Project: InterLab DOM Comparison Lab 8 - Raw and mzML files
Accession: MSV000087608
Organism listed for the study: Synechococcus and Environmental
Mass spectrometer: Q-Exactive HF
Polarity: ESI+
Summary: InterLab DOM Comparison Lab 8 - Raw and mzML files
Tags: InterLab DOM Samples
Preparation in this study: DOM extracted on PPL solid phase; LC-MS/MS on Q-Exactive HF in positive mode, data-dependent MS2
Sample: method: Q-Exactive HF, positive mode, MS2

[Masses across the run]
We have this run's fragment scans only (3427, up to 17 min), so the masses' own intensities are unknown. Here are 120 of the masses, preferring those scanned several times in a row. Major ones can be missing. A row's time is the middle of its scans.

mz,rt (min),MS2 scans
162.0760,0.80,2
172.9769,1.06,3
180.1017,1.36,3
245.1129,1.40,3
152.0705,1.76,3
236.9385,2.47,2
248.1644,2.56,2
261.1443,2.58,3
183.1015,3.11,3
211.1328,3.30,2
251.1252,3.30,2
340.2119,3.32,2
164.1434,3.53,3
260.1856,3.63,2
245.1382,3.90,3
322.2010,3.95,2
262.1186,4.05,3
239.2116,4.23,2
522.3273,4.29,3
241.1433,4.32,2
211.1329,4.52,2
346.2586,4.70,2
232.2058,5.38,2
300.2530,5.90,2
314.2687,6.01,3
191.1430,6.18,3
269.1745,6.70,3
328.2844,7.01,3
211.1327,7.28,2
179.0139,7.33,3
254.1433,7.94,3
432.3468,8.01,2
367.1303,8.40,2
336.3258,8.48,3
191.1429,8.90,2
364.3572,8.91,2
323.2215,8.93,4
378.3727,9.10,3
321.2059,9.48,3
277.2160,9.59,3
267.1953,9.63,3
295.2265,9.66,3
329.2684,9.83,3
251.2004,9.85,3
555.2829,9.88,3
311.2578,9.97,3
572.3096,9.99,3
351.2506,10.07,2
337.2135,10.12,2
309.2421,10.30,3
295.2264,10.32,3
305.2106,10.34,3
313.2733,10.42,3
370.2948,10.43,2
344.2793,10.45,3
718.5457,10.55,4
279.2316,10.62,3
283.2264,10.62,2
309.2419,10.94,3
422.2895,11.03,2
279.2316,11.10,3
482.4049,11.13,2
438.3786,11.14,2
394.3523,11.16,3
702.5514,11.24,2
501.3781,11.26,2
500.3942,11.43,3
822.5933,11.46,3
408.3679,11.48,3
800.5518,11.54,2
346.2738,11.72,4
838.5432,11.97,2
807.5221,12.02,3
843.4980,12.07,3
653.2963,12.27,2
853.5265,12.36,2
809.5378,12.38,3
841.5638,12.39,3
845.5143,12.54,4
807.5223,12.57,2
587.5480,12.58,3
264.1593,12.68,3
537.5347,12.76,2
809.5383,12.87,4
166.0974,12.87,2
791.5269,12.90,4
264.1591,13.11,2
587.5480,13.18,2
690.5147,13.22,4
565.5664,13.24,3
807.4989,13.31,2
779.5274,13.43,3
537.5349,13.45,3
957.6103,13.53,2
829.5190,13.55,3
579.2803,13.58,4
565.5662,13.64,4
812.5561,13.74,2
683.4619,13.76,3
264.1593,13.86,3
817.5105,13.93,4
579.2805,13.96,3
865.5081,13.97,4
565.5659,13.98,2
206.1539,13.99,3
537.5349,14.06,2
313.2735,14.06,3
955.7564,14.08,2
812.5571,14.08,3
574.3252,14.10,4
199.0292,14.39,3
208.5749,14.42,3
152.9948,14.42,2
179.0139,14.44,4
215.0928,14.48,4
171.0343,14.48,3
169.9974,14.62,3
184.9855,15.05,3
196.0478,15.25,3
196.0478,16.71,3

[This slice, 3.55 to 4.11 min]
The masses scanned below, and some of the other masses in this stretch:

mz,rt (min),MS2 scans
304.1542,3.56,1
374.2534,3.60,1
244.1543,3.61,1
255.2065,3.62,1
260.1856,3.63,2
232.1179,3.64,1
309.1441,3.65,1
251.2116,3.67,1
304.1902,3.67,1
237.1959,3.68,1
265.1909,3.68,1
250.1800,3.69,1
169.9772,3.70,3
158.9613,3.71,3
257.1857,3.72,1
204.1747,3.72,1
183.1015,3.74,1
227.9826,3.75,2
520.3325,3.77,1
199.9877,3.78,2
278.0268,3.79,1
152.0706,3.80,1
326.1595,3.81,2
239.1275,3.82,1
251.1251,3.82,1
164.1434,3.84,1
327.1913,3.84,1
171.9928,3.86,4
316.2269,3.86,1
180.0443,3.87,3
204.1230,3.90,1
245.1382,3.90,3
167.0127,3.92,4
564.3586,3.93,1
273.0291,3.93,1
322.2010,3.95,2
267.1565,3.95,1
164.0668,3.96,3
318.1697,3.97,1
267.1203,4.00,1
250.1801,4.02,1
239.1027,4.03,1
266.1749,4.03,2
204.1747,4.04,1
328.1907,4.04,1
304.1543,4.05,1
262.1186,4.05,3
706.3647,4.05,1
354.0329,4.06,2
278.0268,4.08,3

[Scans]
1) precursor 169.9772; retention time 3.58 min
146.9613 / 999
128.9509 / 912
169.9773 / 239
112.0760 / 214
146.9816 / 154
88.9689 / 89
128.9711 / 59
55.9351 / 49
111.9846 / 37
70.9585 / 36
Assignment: Likely inorganic or metal-containing ion.

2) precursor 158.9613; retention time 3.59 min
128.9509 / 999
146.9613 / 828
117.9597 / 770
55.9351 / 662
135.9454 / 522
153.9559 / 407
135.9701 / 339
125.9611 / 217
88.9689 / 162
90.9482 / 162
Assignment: Likely salt cluster ion.

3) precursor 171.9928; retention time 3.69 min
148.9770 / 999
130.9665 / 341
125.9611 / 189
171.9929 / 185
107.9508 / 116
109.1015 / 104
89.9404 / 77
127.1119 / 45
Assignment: Likely inorganic or metal-containing ion.

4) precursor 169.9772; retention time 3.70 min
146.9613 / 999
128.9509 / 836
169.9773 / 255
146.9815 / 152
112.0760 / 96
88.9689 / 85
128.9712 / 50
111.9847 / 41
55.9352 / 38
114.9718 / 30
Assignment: Likely inorganic or metal-containing ion.

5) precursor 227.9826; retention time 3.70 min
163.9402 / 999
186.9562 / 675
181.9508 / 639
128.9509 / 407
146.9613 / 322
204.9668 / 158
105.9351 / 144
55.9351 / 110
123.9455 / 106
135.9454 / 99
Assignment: Likely inorganic or metal-containing ion.

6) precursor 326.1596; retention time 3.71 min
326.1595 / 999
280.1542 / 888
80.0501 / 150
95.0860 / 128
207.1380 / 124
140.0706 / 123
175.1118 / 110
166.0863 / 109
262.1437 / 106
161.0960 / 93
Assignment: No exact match. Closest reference: 3-Pyrrolidineacetic acid, 2-carboxy-4-[(1Z,3E,5R)-5-carboxy-1-methyl-1,3-hexadien-1-yl]-, (2S,3S,4S)-, CC(=CC=CC(C)C(=O)O)C1CNC(C(=O)O)C1CC(=O)O ([M+H]+ 312.1442), shifted by +14.0157 (+CH2). Formula C16H23NO6, [M+H]+. Suggests one more CH2 (methylated form or homolog). The link is tentative.
Annotated peaks: m/z 326.1595 C16H24NO6+ precursor; m/z 280.1542 C15H22NO4+ (CH2O2 lost); m/z 262.1437 C15H20NO3+ (CH2O2 + H2O lost); m/z 207.1380 C13H19O2+; m/z 175.1118 C12H15O+; m/z 166.0863 C9H12NO2+; m/z 161.0960 C11H13O+; m/z 140.0706 C7H10NO2+; m/z 95.0860 C7H11+; m/z 80.0501 C5H6N+

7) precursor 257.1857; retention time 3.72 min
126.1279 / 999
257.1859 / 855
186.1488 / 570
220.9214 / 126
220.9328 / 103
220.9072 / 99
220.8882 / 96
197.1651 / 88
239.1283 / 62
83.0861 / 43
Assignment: The ion is C13H25N2O3+. Class: Carboxylic acids and derivatives.
Annotated peaks: m/z 257.1859 C13H25N2O3+ precursor; m/z 197.1651 C11H21N2O+ (C2H4O2 lost); m/z 186.1488 C10H20NO2+ (C3H5NO lost); m/z 126.1279 C8H16N+; m/z 83.0861 C6H11+

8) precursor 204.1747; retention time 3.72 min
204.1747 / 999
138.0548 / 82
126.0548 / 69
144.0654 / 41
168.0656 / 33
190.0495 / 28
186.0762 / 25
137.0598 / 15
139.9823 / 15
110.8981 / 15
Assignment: Unassigned.

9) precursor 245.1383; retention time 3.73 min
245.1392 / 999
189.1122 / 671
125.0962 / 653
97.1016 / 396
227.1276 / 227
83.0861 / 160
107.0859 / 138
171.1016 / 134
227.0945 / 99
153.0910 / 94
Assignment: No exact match. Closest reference: Diethyl 2-methyl-3-oxosuccinate, CCOC(=O)C(=O)C(C)C(=O)OCC ([M+H]+ 203.0914), shifted by +42.0470 (+C3H6). Ion C12H21O5+, neutral C12H20O5. The scaffold is a hypothesis.
Annotated peaks: m/z 245.1392 C12H21O5+ precursor; m/z 189.1122 C9H17O4+ (C3H4O lost); m/z 171.1016 C9H15O3+ (C3H6O2 lost); m/z 153.0910 C9H13O2+ (C3H8O3 lost); m/z 125.0962 C8H13O+; m/z 107.0859 C8H11+; m/z 97.1016 C7H13+; m/z 83.0861 C6H11+

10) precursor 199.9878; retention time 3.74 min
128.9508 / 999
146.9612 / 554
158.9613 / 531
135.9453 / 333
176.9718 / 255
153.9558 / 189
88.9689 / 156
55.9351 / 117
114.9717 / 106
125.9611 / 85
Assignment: Likely inorganic or metal-containing ion.

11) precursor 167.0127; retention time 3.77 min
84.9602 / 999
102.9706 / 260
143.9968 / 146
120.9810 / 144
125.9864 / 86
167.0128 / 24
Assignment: Likely inorganic or metal-containing ion.

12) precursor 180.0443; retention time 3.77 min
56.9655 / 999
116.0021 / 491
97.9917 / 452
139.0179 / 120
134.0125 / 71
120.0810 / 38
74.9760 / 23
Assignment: Probably not a sample metabolite as such: calcium adduct ion, CaC6H10N3O+.

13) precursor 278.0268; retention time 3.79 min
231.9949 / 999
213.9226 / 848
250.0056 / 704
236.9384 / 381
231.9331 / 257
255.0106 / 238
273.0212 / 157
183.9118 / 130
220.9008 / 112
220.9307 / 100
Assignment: Likely metal adduct ion.

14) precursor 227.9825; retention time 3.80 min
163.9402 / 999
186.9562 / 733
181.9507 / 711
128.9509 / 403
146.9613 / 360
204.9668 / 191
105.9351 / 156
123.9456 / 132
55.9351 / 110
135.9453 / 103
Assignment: Likely inorganic or metal-containing ion.

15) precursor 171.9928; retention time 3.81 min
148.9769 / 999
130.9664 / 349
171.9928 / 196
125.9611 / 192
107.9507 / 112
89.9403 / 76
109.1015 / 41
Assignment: Likely inorganic or metal-containing ion.

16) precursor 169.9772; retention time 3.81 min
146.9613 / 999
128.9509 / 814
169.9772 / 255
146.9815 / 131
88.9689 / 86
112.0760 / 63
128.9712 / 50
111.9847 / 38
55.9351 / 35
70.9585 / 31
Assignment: Likely inorganic or metal-containing ion.

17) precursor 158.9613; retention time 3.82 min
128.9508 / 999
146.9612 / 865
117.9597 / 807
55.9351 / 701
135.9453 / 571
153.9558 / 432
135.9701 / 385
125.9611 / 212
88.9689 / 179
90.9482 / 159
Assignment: Likely salt cluster ion.

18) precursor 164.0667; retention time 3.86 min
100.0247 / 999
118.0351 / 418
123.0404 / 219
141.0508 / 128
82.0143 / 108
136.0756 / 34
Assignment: Probably not a sample metabolite as such: magnesium adduct ion, MgC6H10N3O+.

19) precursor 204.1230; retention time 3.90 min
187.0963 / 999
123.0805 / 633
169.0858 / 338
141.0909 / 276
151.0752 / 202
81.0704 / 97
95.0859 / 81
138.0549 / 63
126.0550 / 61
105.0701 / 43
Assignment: The ion is C9H18NO4+.
Annotated peaks: m/z 187.0963 C9H15O4+ (NH3 lost); m/z 169.0858 C9H13O3+ (H2O + NH3 lost); m/z 151.0752 C9H11O2+ (2 H2O + NH3 lost); m/z 141.0909 C8H13O2+ (CH5NO2 lost); m/z 123.0805 C8H11O+; m/z 105.0701 C8H9+; m/z 95.0859 C7H11+; m/z 81.0704 C6H9+

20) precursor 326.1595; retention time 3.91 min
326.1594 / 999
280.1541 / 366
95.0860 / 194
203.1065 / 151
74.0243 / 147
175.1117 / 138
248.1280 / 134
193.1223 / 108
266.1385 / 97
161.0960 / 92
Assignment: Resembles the [M+H]+ spectrum of 3-Pyrrolidineacetic acid, 2-carboxy-4-[(1Z,3E,5R)-5-carboxy-1-methyl-1,3-hexadien-1-yl]-, (2S,3S,4S)- (CC(=CC=CC(C)C(=O)O)C1CNC(C(=O)O)C1CC(=O)O, m/z 312.1442); the precursor differs by +CH2. Formula C16H23NO6, [M+H]+. Most simply one more CH2 (methylated form or homolog), position undetermined. The formula is firmer than the structure.
Annotated peaks: m/z 326.1594 C16H24NO6+ precursor; m/z 280.1541 C15H22NO4+ (CH2O2 lost); m/z 266.1385 C14H20NO4+ (C2H4O2 lost); m/z 248.1280 C14H18NO3+ (C2H6O3 lost); m/z 203.1065 C13H15O2+; m/z 193.1223 C12H17O2+; m/z 175.1117 C12H15O+; m/z 161.0960 C11H13O+; m/z 95.0860 C7H11+

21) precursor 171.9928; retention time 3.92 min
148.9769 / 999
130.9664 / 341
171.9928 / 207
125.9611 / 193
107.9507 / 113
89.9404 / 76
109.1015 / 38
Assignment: Likely inorganic or metal-containing ion.

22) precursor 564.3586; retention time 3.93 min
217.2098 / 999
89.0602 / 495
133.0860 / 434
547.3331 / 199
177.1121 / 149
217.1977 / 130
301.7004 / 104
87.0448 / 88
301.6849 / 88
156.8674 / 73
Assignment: The ion is C24H54NO13+. Class: Organooxygen compounds.
Annotated peaks: m/z 547.3331 C24H51O13+ (NH3 lost); m/z 177.1121 C8H17O4+; m/z 133.0860 C6H13O3+; m/z 89.0602 C4H9O2+; m/z 87.0448 C4H7O2+

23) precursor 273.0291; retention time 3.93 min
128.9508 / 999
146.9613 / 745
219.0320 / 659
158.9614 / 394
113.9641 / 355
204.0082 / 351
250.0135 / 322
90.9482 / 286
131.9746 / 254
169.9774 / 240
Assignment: Likely inorganic or metal-containing ion.

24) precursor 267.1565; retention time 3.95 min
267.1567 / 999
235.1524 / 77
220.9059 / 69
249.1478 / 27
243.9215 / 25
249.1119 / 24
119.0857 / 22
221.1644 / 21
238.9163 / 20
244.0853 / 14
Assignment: Ion formula probably C13H24NaO4+. The call may need more than this one scan.

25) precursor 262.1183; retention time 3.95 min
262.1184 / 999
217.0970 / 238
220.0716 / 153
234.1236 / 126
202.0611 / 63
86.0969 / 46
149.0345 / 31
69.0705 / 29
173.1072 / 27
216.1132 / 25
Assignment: [M+H]+, C13H15N3O3, CC(C)C1(C)N=C(c2ncccc2C(=O)O)NC1=O, Imazapyr [level 2].
Annotated peaks: m/z 262.1184 C13H16N3O3+ precursor; m/z 234.1236 C12H16N3O2+ (CO lost); m/z 220.0716 C10H10N3O3+ (C3H6 lost); m/z 217.0970 C12H13N2O2+ (CH3NO lost); m/z 216.1132 C12H14N3O+ (CH2O2 lost); m/z 202.0611 C10H8N3O2+ (C3H8O lost); m/z 173.1072 C11H13N2+ (C2H3NO3 lost); m/z 149.0345 C7H5N2O2+; m/z 86.0969 C5H12N+; m/z 69.0705 C5H9+

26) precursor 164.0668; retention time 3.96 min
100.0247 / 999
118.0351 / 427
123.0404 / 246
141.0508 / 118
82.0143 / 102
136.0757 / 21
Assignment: Probably not a sample metabolite as such: magnesium adduct ion, MgC6H10N3O+.

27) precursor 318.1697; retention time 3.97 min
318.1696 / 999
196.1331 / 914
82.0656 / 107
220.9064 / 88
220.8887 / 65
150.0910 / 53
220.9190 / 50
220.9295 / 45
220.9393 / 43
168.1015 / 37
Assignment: cocaethylene, C18H23NO4, [M+H]+, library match (level 2). SMILES CCOC(=O)C1C(OC(=O)c2ccccc2)CC2CCC1N2C. Class: Benzene and substituted derivatives.
Annotated peaks: m/z 318.1696 C18H24NO4+ precursor; m/z 196.1331 C11H18NO2+ (piece *C1CC2CCC(C1C(=O)OCC)N2C); m/z 168.1015 C9H14NO2+; m/z 150.0910 C9H12NO+; m/z 82.0656 C5H8N+

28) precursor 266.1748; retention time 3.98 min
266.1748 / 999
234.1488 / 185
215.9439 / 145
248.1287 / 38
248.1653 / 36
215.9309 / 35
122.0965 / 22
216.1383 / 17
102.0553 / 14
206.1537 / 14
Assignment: The ion is C15H24NO3+.
Annotated peaks: m/z 266.1748 C15H24NO3+ precursor; m/z 248.1653 C15H22NO2+ (H2O lost); m/z 234.1488 C14H20NO2+ (CH4O lost); m/z 216.1383 C14H18NO+; m/z 206.1537 C13H20NO+ (C2H4O2 lost); m/z 122.0965 C8H12N+; m/z 102.0553 C4H8NO2+

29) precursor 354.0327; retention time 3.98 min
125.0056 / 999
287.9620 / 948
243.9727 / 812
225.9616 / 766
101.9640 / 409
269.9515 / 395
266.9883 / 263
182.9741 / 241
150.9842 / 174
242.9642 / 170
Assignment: Likely inorganic or metal-containing ion.

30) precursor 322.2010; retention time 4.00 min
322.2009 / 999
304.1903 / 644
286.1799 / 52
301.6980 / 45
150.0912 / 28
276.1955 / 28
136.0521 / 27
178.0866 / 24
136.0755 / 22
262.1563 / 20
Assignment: C18H28NO4+; most likely C18H27NO4 as [M+H]+. No structure assigned.
Annotated peaks: m/z 322.2009 C18H28NO4+ precursor; m/z 304.1903 C18H26NO3+ (H2O lost); m/z 286.1799 C18H24NO2+ (2 H2O lost); m/z 276.1955 C17H26NO2+ (CH2O2 lost); m/z 150.0912 C9H12NO+

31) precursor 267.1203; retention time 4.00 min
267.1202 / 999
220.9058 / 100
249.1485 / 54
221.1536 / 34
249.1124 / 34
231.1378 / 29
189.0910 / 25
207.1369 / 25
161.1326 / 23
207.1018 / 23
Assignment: Ion formula probably C12H20NaO5+. Another ion of the same compound would help confirm this.

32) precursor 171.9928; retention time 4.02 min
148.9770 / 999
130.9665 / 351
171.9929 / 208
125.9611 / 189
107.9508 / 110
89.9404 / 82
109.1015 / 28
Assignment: Likely inorganic or metal-containing ion.

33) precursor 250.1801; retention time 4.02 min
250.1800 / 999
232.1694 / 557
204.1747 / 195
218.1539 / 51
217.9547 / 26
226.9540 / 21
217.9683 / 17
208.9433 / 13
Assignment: C15H24NO2+; most likely C15H23NO2 as [M+H]+. No structure assigned.
Chance of each structure for C15H23NO2 [M+H]+: 10-pyridin-3-yldecanoic acid, O=C(O)CCCCCCCCCc1cccnc1 8%; 10-pyridin-2-yldecanoic acid, O=C(O)CCCCCCCCCc1ccccn1 4%; not listed 88%
Annotated peaks: m/z 250.1800 C15H24NO2+ precursor; m/z 232.1694 C15H22NO+ (H2O lost); m/z 218.1539 C14H20NO+ (CH4O lost); m/z 204.1747 C14H22N+ (CH2O2 lost)

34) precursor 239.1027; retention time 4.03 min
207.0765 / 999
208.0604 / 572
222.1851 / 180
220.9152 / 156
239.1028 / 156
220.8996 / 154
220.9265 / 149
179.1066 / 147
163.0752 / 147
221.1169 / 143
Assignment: Ion formula probably C11H15N2O4+.
Annotated peaks: m/z 239.1028 C11H15N2O4+ precursor; m/z 208.0604 C10H10NO4+ (CH5N lost); m/z 207.0765 C10H11N2O3+ (CH4O lost); m/z 163.0752 C10H11O2+ (CH4N2O2 lost)

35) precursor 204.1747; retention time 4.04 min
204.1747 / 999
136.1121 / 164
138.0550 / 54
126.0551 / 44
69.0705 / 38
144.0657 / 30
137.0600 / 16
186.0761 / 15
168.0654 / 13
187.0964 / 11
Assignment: The ion is C14H22N+.
Annotated peaks: m/z 204.1747 C14H22N+ precursor; m/z 136.1121 C9H14N+ (C5H8 lost); m/z 69.0705 C5H9+

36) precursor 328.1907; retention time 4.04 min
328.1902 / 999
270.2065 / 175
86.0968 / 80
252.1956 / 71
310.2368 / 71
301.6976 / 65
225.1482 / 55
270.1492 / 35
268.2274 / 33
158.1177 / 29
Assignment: By mass alone: 158.1177 C8H16NO2+, 86.0968 C5H12N+. Often a marker: 86.0968 (leucine or isoleucine immonium); isomers are possible.

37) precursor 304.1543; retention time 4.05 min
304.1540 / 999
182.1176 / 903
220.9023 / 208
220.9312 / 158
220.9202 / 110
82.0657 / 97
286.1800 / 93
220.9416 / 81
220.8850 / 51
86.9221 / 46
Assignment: C17H22NO4+; most likely C17H21NO4 as [M+H]+. No structure assigned. Class: Benzene and substituted derivatives.
Chance of each structure for C17H21NO4 [M+H]+: Cocaine, COC(=O)C1C(OC(=O)c2ccccc2)CC2CCC1N2C 35%; CCOC(=O)C1C2CCC(CC1OC(=O)c1ccccc1)N2 8%; COC(=O)C1(OC(=O)c2ccccc2)CC2CCC(C1)N2C 3%; not listed 54%
Annotated peaks: m/z 304.1540 C17H22NO4+ precursor; m/z 182.1176 C10H16NO2+; m/z 82.0657 C5H8N+

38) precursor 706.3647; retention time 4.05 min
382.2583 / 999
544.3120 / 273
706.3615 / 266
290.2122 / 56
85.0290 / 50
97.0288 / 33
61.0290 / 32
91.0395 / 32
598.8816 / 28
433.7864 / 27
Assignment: Precursor loses C6H10O5 to 544.3120. Ranked ion formulas (unconfirmed): C33H56NO15+ 0.41.

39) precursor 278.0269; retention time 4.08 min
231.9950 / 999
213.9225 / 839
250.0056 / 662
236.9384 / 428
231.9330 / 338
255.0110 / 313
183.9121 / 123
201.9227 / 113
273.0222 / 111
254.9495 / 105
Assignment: Likely metal adduct ion.

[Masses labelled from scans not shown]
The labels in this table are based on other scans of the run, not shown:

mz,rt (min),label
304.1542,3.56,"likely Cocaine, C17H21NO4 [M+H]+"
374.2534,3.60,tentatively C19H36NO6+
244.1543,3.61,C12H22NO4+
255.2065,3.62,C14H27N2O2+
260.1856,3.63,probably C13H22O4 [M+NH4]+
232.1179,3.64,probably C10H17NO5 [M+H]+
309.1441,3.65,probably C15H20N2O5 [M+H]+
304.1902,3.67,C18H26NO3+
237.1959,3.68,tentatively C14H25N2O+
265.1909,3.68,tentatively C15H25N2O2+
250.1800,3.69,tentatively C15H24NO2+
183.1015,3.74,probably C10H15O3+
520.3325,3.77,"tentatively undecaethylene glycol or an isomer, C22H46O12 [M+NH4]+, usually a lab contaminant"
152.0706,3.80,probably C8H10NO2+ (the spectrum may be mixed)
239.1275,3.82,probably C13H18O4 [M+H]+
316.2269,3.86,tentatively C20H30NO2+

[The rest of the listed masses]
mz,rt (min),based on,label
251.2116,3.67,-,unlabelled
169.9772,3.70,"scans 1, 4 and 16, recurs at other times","probably an inorganic or metal-containing ion (perhaps background, or a peak's tail)"
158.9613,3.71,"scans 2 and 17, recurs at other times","probably a salt cluster ion (perhaps background, or a peak's tail)"
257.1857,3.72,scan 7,C13H25N2O3+
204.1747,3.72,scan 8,unlabelled
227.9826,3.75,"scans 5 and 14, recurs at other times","probably an inorganic or metal-containing ion (perhaps background, or a peak's tail)"
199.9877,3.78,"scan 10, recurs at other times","probably an inorganic or metal-containing ion (perhaps background, or a peak's tail)"
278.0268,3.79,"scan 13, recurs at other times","probably a metal adduct ion (perhaps background, or a peak's tail)"
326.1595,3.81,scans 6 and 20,probably C16H23NO6 [M+H]+
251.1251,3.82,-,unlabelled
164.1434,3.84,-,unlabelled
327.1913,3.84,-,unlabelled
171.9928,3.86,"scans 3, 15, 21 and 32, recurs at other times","probably an inorganic or metal-containing ion (perhaps background, or a peak's tail)"
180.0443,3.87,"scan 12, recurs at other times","probably a calcium adduct ion (perhaps background, or a peak's tail)"
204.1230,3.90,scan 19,C9H18NO4+
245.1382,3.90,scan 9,probably C12H20O5 [M+H]+
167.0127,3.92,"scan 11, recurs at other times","probably an inorganic or metal-containing ion (perhaps background, or a peak's tail)"
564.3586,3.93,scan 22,C24H54NO13+
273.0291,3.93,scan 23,probably an inorganic or metal-containing ion
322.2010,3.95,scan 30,probably C18H27NO4 [M+H]+
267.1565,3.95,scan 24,tentatively C13H24NaO4+
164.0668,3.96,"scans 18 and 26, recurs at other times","probably a magnesium adduct ion (perhaps background, or a peak's tail)"
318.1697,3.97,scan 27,"putatively cocaethylene, C18H23NO4 [M+H]+"
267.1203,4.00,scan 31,tentatively C12H20NaO5+
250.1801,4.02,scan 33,probably C15H23NO2 [M+H]+
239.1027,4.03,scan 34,tentatively C11H15N2O4+
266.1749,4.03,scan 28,C15H24NO3+
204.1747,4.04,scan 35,C14H22N+
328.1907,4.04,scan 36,unlabelled
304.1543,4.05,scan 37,probably C17H21NO4 [M+H]+
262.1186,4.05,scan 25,"putatively Imazapyr, C13H15N3O3 [M+H]+"
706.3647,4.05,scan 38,unlabelled
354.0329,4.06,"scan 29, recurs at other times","probably an inorganic or metal-containing ion (perhaps background, or a peak's tail)"
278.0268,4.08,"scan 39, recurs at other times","probably a metal adduct ion (perhaps background, or a peak's tail)"